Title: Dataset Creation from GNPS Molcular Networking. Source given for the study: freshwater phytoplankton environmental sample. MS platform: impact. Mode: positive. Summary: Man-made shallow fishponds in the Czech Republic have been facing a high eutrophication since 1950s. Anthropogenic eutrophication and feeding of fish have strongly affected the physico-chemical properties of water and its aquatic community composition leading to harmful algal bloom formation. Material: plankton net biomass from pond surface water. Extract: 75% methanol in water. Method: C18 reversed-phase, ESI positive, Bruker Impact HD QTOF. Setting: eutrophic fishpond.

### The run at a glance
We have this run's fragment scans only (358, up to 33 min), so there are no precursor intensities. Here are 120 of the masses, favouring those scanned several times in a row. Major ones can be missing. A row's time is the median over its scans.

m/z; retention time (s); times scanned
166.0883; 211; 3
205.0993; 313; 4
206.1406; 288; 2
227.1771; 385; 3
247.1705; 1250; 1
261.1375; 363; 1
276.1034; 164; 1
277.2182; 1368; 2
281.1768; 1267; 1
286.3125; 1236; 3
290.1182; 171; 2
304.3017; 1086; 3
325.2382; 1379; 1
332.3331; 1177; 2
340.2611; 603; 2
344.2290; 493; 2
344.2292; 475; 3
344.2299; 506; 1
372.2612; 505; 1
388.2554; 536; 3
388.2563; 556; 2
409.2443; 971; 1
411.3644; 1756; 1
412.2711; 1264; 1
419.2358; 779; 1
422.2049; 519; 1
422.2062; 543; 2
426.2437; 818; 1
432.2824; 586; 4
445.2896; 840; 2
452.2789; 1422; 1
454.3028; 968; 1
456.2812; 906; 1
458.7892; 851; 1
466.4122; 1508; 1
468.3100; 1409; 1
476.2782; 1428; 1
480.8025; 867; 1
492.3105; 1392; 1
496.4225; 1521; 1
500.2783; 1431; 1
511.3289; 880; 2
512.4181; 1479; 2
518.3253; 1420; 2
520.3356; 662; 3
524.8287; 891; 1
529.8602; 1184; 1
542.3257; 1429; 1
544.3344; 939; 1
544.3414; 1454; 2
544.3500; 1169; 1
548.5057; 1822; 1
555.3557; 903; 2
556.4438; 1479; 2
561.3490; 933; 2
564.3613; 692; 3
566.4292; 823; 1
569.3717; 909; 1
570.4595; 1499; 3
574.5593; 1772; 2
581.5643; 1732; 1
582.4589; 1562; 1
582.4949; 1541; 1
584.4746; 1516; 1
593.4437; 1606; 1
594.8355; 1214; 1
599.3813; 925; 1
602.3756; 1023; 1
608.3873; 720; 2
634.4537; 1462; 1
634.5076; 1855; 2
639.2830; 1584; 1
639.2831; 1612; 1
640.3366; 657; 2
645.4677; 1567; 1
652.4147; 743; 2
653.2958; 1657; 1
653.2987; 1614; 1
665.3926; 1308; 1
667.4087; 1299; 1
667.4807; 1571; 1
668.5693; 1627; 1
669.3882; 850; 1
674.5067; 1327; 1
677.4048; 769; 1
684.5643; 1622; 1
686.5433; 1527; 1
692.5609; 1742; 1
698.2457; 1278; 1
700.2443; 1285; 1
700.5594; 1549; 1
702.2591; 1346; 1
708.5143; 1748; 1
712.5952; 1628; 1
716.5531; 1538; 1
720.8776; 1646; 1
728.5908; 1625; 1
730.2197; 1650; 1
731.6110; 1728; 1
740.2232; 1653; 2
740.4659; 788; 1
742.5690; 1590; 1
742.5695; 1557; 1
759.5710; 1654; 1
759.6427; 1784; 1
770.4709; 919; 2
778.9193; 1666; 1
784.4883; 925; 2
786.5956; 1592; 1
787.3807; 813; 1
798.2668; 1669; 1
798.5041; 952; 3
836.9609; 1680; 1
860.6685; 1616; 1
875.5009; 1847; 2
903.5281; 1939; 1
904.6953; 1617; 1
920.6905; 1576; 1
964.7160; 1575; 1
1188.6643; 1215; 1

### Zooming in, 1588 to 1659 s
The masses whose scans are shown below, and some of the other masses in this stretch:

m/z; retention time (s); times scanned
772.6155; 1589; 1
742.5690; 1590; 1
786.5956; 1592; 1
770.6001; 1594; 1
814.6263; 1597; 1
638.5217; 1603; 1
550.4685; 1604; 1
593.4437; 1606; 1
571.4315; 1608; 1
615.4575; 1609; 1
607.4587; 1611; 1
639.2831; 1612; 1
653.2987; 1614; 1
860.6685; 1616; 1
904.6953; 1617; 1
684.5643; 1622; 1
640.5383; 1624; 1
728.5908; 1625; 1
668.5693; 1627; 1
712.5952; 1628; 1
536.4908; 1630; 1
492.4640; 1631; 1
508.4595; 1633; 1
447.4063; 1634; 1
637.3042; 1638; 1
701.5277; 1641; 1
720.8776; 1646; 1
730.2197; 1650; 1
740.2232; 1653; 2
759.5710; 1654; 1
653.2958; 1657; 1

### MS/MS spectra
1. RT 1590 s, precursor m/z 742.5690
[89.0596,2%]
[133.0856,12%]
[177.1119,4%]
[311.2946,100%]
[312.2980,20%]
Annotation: Tentatively CCCCCCCCCCCCCCCCCC(=O)OCCOCCOCCOCCOCCOCCOCCOCCOCCOCCO or a related isomer (C38H76O12, [M+NH4]+). Estimated probability 0.69. Likely class: Fatty Acyls.
Peak formulas, by exact mass:
- 311.2946 C20H39O2+

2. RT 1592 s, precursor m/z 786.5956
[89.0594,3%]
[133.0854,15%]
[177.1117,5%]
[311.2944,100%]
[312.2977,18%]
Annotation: Tentatively CCCCCCCCCCCCCCCCCC(=O)OCCOCCOCCOCCOCCOCCOCCOCCOCCOCCOCCO or a related isomer (C40H80O13, [M+NH4]+). Estimated probability 0.68. Likely class: Fatty Acyls.
Peak formulas, by exact mass:
- 311.2944 C20H39O2+
- 177.1117 C8H17O4+

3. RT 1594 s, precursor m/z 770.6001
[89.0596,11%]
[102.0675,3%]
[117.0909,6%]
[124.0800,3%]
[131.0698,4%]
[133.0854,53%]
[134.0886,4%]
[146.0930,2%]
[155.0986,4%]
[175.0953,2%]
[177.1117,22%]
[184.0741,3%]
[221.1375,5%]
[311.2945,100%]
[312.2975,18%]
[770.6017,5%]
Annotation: Tentatively CCCCCCCCCCCCCCCCCC(=O)OCCOCCOCCOCCOCCOCCOCCOCCOCCOCCOCC or a related isomer (C40H80O12, [M+NH4]+). Estimated probability 0.57.
Peak formulas, by exact mass:
- 770.6017 precursor
- 311.2945 C20H39O2+
- 221.1375 C10H21O5+
- 177.1117 C8H17O4+
- 117.0909 C6H13O2+
- 89.0596 C4H9O2+

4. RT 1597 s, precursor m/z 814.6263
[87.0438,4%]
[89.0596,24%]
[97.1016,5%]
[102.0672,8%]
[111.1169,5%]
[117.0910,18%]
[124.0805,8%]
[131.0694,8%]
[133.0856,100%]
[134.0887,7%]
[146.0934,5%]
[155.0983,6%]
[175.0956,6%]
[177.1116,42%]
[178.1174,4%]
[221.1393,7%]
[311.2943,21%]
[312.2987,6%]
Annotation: Small ions: 117.0910 C6H13O2+, 89.0596 C4H9O2+. Often a marker: 89.0596 (polyethylene glycol unit); isomers are possible. No confident formula. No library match.

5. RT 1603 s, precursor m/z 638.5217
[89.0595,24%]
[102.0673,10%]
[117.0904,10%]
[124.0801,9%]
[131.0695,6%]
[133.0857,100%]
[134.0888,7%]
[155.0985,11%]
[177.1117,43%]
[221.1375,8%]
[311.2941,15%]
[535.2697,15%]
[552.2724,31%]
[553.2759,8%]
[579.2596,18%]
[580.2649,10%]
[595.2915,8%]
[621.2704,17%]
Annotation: Tentative composition C34H72NO9+. Estimated probability 0.55.
Peak formulas, by exact mass:
- 311.2941 C20H39O2+
- 131.0695 C6H11O3+
- 117.0904 C6H13O2+

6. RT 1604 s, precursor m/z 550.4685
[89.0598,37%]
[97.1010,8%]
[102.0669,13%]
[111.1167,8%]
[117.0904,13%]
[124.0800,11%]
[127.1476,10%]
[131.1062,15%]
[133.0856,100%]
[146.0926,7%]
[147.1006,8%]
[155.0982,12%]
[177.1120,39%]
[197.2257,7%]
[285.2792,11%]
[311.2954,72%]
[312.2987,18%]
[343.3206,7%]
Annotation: Small ions: 127.1476 C9H19+, 111.1167 C8H15+, 97.1010 C7H13+, 89.0598 C4H9O2+. Often a marker: 89.0598 (polyethylene glycol unit); isomers are possible. Tentative formulas, best first: C30H64NO7+ 0.30. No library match.

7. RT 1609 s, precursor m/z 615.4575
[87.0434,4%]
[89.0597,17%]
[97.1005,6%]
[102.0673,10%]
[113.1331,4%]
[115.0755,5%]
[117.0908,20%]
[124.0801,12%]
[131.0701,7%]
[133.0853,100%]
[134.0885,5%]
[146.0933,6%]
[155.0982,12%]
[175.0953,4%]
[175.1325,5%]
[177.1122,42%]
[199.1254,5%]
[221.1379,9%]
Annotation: Small ions: 97.1005 C7H13+, 89.0597 C4H9O2+. Often a marker: 89.0597 (polyethylene glycol unit); isomers are possible. No confident formula. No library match.

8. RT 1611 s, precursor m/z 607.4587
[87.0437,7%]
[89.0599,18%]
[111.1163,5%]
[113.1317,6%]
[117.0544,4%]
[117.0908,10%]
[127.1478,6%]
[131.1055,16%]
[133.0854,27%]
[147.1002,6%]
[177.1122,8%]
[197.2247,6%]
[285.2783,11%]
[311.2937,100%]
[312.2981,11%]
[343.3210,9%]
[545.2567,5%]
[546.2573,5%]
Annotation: Tentative composition C36H63O7+. Estimated probability 0.58.
Peak formulas, by exact mass:
- 343.3210 C21H43O3+
- 311.2937 C20H39O2+
- 285.2783 C18H37O2+
- 197.2247 C14H29+
- 147.1002 C7H15O3+
- 131.1055 C7H15O2+
- 127.1478 C9H19+
- 117.0908 C6H13O2+
- 117.0544 C5H9O3+
- 113.1317 C8H17+
- 111.1163 C8H15+
- 87.0437 C4H7O2+

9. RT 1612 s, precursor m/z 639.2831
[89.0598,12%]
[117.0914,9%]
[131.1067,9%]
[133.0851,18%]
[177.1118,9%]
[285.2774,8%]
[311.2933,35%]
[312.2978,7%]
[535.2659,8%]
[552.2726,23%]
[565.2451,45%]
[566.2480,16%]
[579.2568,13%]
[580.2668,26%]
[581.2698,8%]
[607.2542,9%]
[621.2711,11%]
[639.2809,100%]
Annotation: Tentative composition C36H39N4O7+. Estimated probability 0.53.
Peak formulas, by exact mass:
- 639.2809 precursor
- 621.2711 C36H37N4O6+ loss of H2O
- 607.2542 C35H35N4O6+ loss of CH4O
- 579.2568 C34H35N4O5+ loss of C2H4O2
- 565.2451 C33H33N4O5+ loss of C3H6O2
- 131.1067 C7H15O2+
- 117.0914 C6H13O2+

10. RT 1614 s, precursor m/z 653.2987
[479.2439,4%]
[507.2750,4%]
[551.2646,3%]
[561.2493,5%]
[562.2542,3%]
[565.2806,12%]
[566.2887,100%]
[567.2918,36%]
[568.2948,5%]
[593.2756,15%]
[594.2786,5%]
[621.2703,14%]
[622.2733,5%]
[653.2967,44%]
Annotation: C37H41N4O7+; most likely C37H40N4O7 as [M+H]+. No structure assigned. Estimated probability 0.97. Likely class: Tetrapyrroles and derivatives.
Peak formulas, by exact mass:
- 653.2967 precursor
- 621.2703 C36H37N4O6+ loss of CH4O
- 593.2756 C35H37N4O5+ loss of C2H4O2
- 566.2887 C36H40NO5+ loss of CHN3O2
- 565.2806 C34H37N4O4+ loss of C3H4O3
- 561.2493 C34H33N4O4+ loss of C3H8O3
Ranked candidates for C37H40N4O7 [M+H]+:
- C=Cc1c(C)c2cc3nc(c4c5nc(cc6[nH]c(cc1[nH]2)c(C)c6CC)C(C)=C5C(=O)OC4(OC)C(=O)OC)C(CCC(=O)OC)C3C: 15%
- C=Cc1c(C)c2cc3nc(c(C(=O)C(=O)OC)c4nc(cc5[nH]c(cc1[nH]2)c(C)c5CC)C(C)=C4C(=O)OC)C(CCC(=O)OC)C3C (in silico): 5%
- something else: 80%

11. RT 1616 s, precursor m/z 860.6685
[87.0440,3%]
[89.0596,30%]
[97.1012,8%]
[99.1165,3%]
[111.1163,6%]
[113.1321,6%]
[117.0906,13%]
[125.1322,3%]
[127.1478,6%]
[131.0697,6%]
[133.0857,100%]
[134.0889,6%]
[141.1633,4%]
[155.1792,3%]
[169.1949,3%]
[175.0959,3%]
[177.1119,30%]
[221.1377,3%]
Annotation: Tentatively CCCCCCCCCCCCCCCCCCOCCOCCOCCOCCOCCOCCOCCOCCOCCOCCOCCOCCOCCO or a related isomer (C44H90O14, [M+NH4]+). Estimated probability 0.56. Likely class: Organooxygen compounds.
Peak formulas, by exact mass:
- 177.1119 C8H17O4+
- 141.1633 C10H21+
- 131.0697 C6H11O3+
- 127.1478 C9H19+
- 117.0906 C6H13O2+
- 113.1321 C8H17+
- 111.1163 C8H15+
- 97.1012 C7H13+
- 89.0596 C4H9O2+

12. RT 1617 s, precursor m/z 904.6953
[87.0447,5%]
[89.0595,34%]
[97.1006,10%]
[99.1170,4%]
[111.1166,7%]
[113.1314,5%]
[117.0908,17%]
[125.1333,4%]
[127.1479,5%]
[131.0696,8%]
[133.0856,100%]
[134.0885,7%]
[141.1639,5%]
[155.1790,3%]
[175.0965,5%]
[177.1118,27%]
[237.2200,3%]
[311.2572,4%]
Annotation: Tentatively CCCCCCCCCCCCCCCCCCOCCOCCOCCOCCOCCOCCOCCOCCOCCOCCOCCOCCOCCOCCO or a related isomer (C46H94O15, [M+NH4]+). Estimated probability 0.57.
Peak formulas, by exact mass:
- 177.1118 C8H17O4+
- 175.0965 C8H15O4+
- 141.1639 C10H21+
- 131.0696 C6H11O3+
- 127.1479 C9H19+
- 117.0908 C6H13O2+
- 113.1314 C8H17+
- 111.1166 C8H15+
- 97.1006 C7H13+
- 89.0595 C4H9O2+
- 87.0447 C4H7O2+

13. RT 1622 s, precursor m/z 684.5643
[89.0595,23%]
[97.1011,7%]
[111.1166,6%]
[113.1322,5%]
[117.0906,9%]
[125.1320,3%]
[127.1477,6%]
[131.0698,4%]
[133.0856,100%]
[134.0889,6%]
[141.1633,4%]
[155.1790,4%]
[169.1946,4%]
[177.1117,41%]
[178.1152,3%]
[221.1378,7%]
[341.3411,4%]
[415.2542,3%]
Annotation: Tentatively CCCCCCCCCCCCCCCCCCOCCOCCOCCOCCOCCOCCOCCOCCOCCO or a related isomer (C36H74O10, [M+NH4]+). Estimated probability 0.59. Likely class: Organooxygen compounds.
Peak formulas, by exact mass:
- 341.3411 C22H45O2+
- 155.1790 C11H23+
- 141.1633 C10H21+
- 127.1477 C9H19+
- 117.0906 C6H13O2+
- 113.1322 C8H17+
- 111.1166 C8H15+
- 97.1011 C7H13+

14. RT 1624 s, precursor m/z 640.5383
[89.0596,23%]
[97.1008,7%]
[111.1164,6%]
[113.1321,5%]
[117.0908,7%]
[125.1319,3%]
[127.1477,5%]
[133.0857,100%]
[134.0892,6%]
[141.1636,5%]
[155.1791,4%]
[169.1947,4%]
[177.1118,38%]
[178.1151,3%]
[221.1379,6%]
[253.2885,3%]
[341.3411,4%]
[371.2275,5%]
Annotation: Tentatively CCCCCCCCCCCCCCCCCCOCCOCCOCCOCCOCCOCCOCCOCCO or a related isomer (C34H70O9, [M+NH4]+). Estimated probability 0.63. Likely class: Organooxygen compounds.
Peak formulas, by exact mass:
- 371.2275 C16H35O9+
- 155.1791 C11H23+
- 141.1636 C10H21+
- 127.1477 C9H19+
- 117.0908 C6H13O2+
- 113.1321 C8H17+
- 111.1164 C8H15+
- 97.1008 C7H13+

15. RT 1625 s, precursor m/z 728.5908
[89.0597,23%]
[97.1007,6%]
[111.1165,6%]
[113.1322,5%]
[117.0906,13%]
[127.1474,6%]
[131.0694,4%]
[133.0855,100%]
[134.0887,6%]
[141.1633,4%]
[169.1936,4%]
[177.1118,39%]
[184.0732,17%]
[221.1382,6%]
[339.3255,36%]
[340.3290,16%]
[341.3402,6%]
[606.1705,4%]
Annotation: Tentatively CCCCCCCCCCCCCCCCCCOCCOCCOCCOCCOCCOCCOCCOCCOCCOCCO or a related isomer (C38H78O11, [M+NH4]+). Estimated probability 0.58. Likely class: Organooxygen compounds.
Peak formulas, by exact mass:
- 341.3402 C22H45O2+
- 339.3255 C22H43O2+
- 169.1936 C12H25+
- 141.1633 C10H21+
- 131.0694 C6H11O3+
- 127.1474 C9H19+
- 117.0906 C6H13O2+
- 113.1322 C8H17+
- 111.1165 C8H15+
- 97.1007 C7H13+

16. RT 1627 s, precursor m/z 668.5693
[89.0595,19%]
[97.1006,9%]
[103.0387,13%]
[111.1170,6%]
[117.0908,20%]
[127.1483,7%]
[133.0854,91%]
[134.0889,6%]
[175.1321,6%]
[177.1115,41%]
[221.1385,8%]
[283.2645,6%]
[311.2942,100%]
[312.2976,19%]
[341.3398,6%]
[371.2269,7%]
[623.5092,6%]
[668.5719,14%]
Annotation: Tentative composition C36H78NO9+. Estimated probability 0.56.
Peak formulas, by exact mass:
- 668.5719 precursor
- 623.5092 C34H71O9+ loss of C2H7N
- 371.2269 C16H35O9+
- 341.3398 C22H45O2+
- 311.2942 C20H39O2+
- 175.1321 C9H19O3+
- 127.1483 C9H19+
- 117.0908 C6H13O2+
- 111.1170 C8H15+
- 103.0387 C4H7O3+
- 97.1006 C7H13+

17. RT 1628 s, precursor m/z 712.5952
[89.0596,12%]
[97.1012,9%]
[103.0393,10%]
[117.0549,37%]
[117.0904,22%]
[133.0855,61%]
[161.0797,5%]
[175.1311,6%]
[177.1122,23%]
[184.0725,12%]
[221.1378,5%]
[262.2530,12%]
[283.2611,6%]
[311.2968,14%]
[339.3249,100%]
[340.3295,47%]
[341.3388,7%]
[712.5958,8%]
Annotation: Small ions: 117.0549 C5H9O3+, 103.0393 C4H7O3+, 97.1012 C7H13+, 89.0596 C4H9O2+. No confident formula. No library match.

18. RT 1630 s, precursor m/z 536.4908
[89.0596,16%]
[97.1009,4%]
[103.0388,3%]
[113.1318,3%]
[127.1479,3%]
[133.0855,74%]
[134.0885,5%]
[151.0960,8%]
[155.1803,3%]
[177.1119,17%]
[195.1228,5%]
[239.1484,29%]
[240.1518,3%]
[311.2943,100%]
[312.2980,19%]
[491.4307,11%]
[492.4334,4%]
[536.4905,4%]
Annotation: Precursor loses C2H7N to 491.4307. Small ions: 89.0596 C4H9O2+. Often a marker: 89.0596 (polyethylene glycol unit); isomers are possible. No confident formula. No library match.

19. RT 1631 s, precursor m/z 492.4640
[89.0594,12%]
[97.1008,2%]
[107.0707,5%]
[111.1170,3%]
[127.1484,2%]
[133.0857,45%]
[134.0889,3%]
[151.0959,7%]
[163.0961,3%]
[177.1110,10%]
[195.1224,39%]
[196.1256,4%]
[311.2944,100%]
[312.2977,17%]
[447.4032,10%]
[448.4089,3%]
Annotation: Tentative composition C28H62NO5+. Much of the strong signal is not assigned to this ion.

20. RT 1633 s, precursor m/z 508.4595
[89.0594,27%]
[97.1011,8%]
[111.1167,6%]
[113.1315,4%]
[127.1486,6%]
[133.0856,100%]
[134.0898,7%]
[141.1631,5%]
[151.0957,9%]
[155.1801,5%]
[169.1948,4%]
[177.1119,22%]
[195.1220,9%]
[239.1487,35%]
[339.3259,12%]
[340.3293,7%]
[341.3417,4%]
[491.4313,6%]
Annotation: C28H62NO6+; most likely C28H58O6 as [M+NH4]+. No structure assigned. Estimated probability 0.96. Likely class: Organooxygen compounds.
Peak formulas, by exact mass:
- 491.4313 C28H59O6+ loss of NH3
- 239.1487 C10H23O6+
- 195.1220 C8H19O5+
- 155.1801 C11H23+
- 151.0957 C6H15O4+
- 141.1631 C10H21+
- 127.1486 C9H19+
- 113.1315 C8H17+
- 111.1167 C8H15+
- 97.1011 C7H13+
Ranked candidates for C28H58O6 [M+NH4]+:
- 2-[2-[2-[2-(2-octadecoxyethoxy)ethoxy]ethoxy]ethoxy]ethanol, CCCCCCCCCCCCCCCCCCOCCOCCOCCOCCOCCO: 44%
- something else: 56%

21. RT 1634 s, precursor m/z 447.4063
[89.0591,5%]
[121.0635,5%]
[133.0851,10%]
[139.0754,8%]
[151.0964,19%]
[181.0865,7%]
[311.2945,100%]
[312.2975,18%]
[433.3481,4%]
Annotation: Tentative composition C26H55O5+. Much of the strong signal is not assigned to this ion.

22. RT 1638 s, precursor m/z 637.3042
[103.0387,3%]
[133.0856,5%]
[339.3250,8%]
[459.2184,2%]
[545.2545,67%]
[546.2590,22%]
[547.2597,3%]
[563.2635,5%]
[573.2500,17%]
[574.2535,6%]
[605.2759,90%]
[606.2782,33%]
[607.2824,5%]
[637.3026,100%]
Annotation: C37H41N4O6+; most likely C37H40N4O6 as [M+H]+. No structure assigned. Estimated probability 0.98. Likely class: Tetrapyrroles and derivatives.
Peak formulas, by exact mass:
- 637.3026 precursor
- 605.2759 C36H37N4O5+ loss of CH4O
- 573.2500 C35H33N4O4+
- 563.2635 C34H35N4O4+ loss of C3H6O2
- 545.2545 C34H33N4O3+ loss of C3H8O3
Ranked candidates for C37H40N4O6 [M+H]+:
- C=Cc1c(C)c2cc3[nH]c(cc4nc(c(CC(=O)OC)c5nc(cc1[nH]2)C(C)=C5C(=O)OC)C(CCC(=O)OC)C4C)c(C)c3C=C: 33%
- C=Cc1cc2cc3[nH]c(cc4nc(cc5nc(cc1[nH]2)C(C)=C5CCC(=O)OC)C(CCC(=O)OC)=C4C)c(C)c3CCC(=O)OC: 3%
- something else: 64%

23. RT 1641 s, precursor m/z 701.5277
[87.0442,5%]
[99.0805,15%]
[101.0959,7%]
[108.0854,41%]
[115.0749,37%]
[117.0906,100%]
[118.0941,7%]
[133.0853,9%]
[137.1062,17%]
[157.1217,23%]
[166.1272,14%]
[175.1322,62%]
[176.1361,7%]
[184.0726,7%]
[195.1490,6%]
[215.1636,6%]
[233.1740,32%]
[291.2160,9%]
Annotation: Small ions: 137.1062 C8H13N2+, 99.0805 C6H11O+, 87.0442 C4H7O2+. No confident formula. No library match.

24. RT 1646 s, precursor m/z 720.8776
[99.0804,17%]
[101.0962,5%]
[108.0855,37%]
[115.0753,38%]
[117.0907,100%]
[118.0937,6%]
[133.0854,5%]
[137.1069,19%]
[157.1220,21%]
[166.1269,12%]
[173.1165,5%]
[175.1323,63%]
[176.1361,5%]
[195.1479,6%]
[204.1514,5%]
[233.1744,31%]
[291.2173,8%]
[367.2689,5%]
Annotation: Small ions: 137.1069 C8H13N2+, 115.0753 C6H11O2+. No confident formula. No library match.

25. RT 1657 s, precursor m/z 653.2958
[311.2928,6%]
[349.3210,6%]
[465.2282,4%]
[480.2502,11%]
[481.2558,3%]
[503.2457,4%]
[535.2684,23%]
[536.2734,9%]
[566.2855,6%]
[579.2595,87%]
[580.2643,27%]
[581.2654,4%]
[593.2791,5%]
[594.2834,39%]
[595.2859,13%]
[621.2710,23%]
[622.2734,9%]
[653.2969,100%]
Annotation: C37H41N4O7+; most likely C37H40N4O7 as [M+H]+. No structure assigned. Estimated probability 0.77.
Peak formulas, by exact mass:
- 653.2969 precursor
- 621.2710 C36H37N4O6+ loss of CH4O
- 579.2595 C34H35N4O5+ loss of C3H6O2
Ranked candidates for C37H40N4O7 [M+H]+:
- C=Cc1c2[nH]c(c1C)C=C1N=C(C(=C(O)C(=O)OC)C3=NC(=CC4=NC(=C2)C(C)=C4CC)C(C)=C3C(=O)OC)C(CCC(=O)OC)C1C: 13%
- something else: 87%

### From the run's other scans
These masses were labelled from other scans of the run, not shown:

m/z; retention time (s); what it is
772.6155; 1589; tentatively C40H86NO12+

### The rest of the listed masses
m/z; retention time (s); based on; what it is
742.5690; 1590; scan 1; tentatively CCCCCCCCCCCCCCCCCC(=O)OCCOCCOCCOCCOCCOCCOCCOCCOCCOCCO or an isomer, C38H76O12 [M+NH4]+, usually a lab contaminant
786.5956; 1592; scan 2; tentatively CCCCCCCCCCCCCCCCCC(=O)OCCOCCOCCOCCOCCOCCOCCOCCOCCOCCOCCO or an isomer, C40H80O13 [M+NH4]+, usually a lab contaminant
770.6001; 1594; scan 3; tentatively CCCCCCCCCCCCCCCCCC(=O)OCCOCCOCCOCCOCCOCCOCCOCCOCCOCCOCC or an isomer, C40H80O12 [M+NH4]+, usually a lab contaminant
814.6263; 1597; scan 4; unlabelled
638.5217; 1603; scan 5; tentatively C34H72NO9+
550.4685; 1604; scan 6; unlabelled
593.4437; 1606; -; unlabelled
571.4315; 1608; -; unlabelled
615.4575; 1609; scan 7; unlabelled
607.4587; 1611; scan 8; tentatively C36H63O7+
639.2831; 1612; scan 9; tentatively C36H39N4O7+
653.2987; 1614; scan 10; probably C37H40N4O7 [M+H]+
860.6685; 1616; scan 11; tentatively CCCCCCCCCCCCCCCCCCOCCOCCOCCOCCOCCOCCOCCOCCOCCOCCOCCOCCOCCO or an isomer, C44H90O14 [M+NH4]+, usually a lab contaminant
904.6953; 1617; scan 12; tentatively CCCCCCCCCCCCCCCCCCOCCOCCOCCOCCOCCOCCOCCOCCOCCOCCOCCOCCOCCOCCO or an isomer, C46H94O15 [M+NH4]+, usually a lab contaminant
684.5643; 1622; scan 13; tentatively CCCCCCCCCCCCCCCCCCOCCOCCOCCOCCOCCOCCOCCOCCOCCO or an isomer, C36H74O10 [M+NH4]+, usually a lab contaminant
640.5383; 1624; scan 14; tentatively CCCCCCCCCCCCCCCCCCOCCOCCOCCOCCOCCOCCOCCOCCO or an isomer, C34H70O9 [M+NH4]+, usually a lab contaminant
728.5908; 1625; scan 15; tentatively CCCCCCCCCCCCCCCCCCOCCOCCOCCOCCOCCOCCOCCOCCOCCOCCO or an isomer, C38H78O11 [M+NH4]+, usually a lab contaminant
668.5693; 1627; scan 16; tentatively C36H78NO9+
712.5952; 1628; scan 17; unlabelled
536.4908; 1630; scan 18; unlabelled
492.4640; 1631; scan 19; tentatively C28H62NO5+ (the spectrum may be mixed)
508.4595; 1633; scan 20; probably C28H58O6 [M+NH4]+
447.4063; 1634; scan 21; tentatively C26H55O5+ (the spectrum may be mixed)
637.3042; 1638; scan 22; probably C37H40N4O6 [M+H]+
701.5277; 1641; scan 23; unlabelled
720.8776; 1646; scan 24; unlabelled
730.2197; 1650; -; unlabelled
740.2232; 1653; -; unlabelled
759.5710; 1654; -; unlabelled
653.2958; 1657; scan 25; probably C37H40N4O7 [M+H]+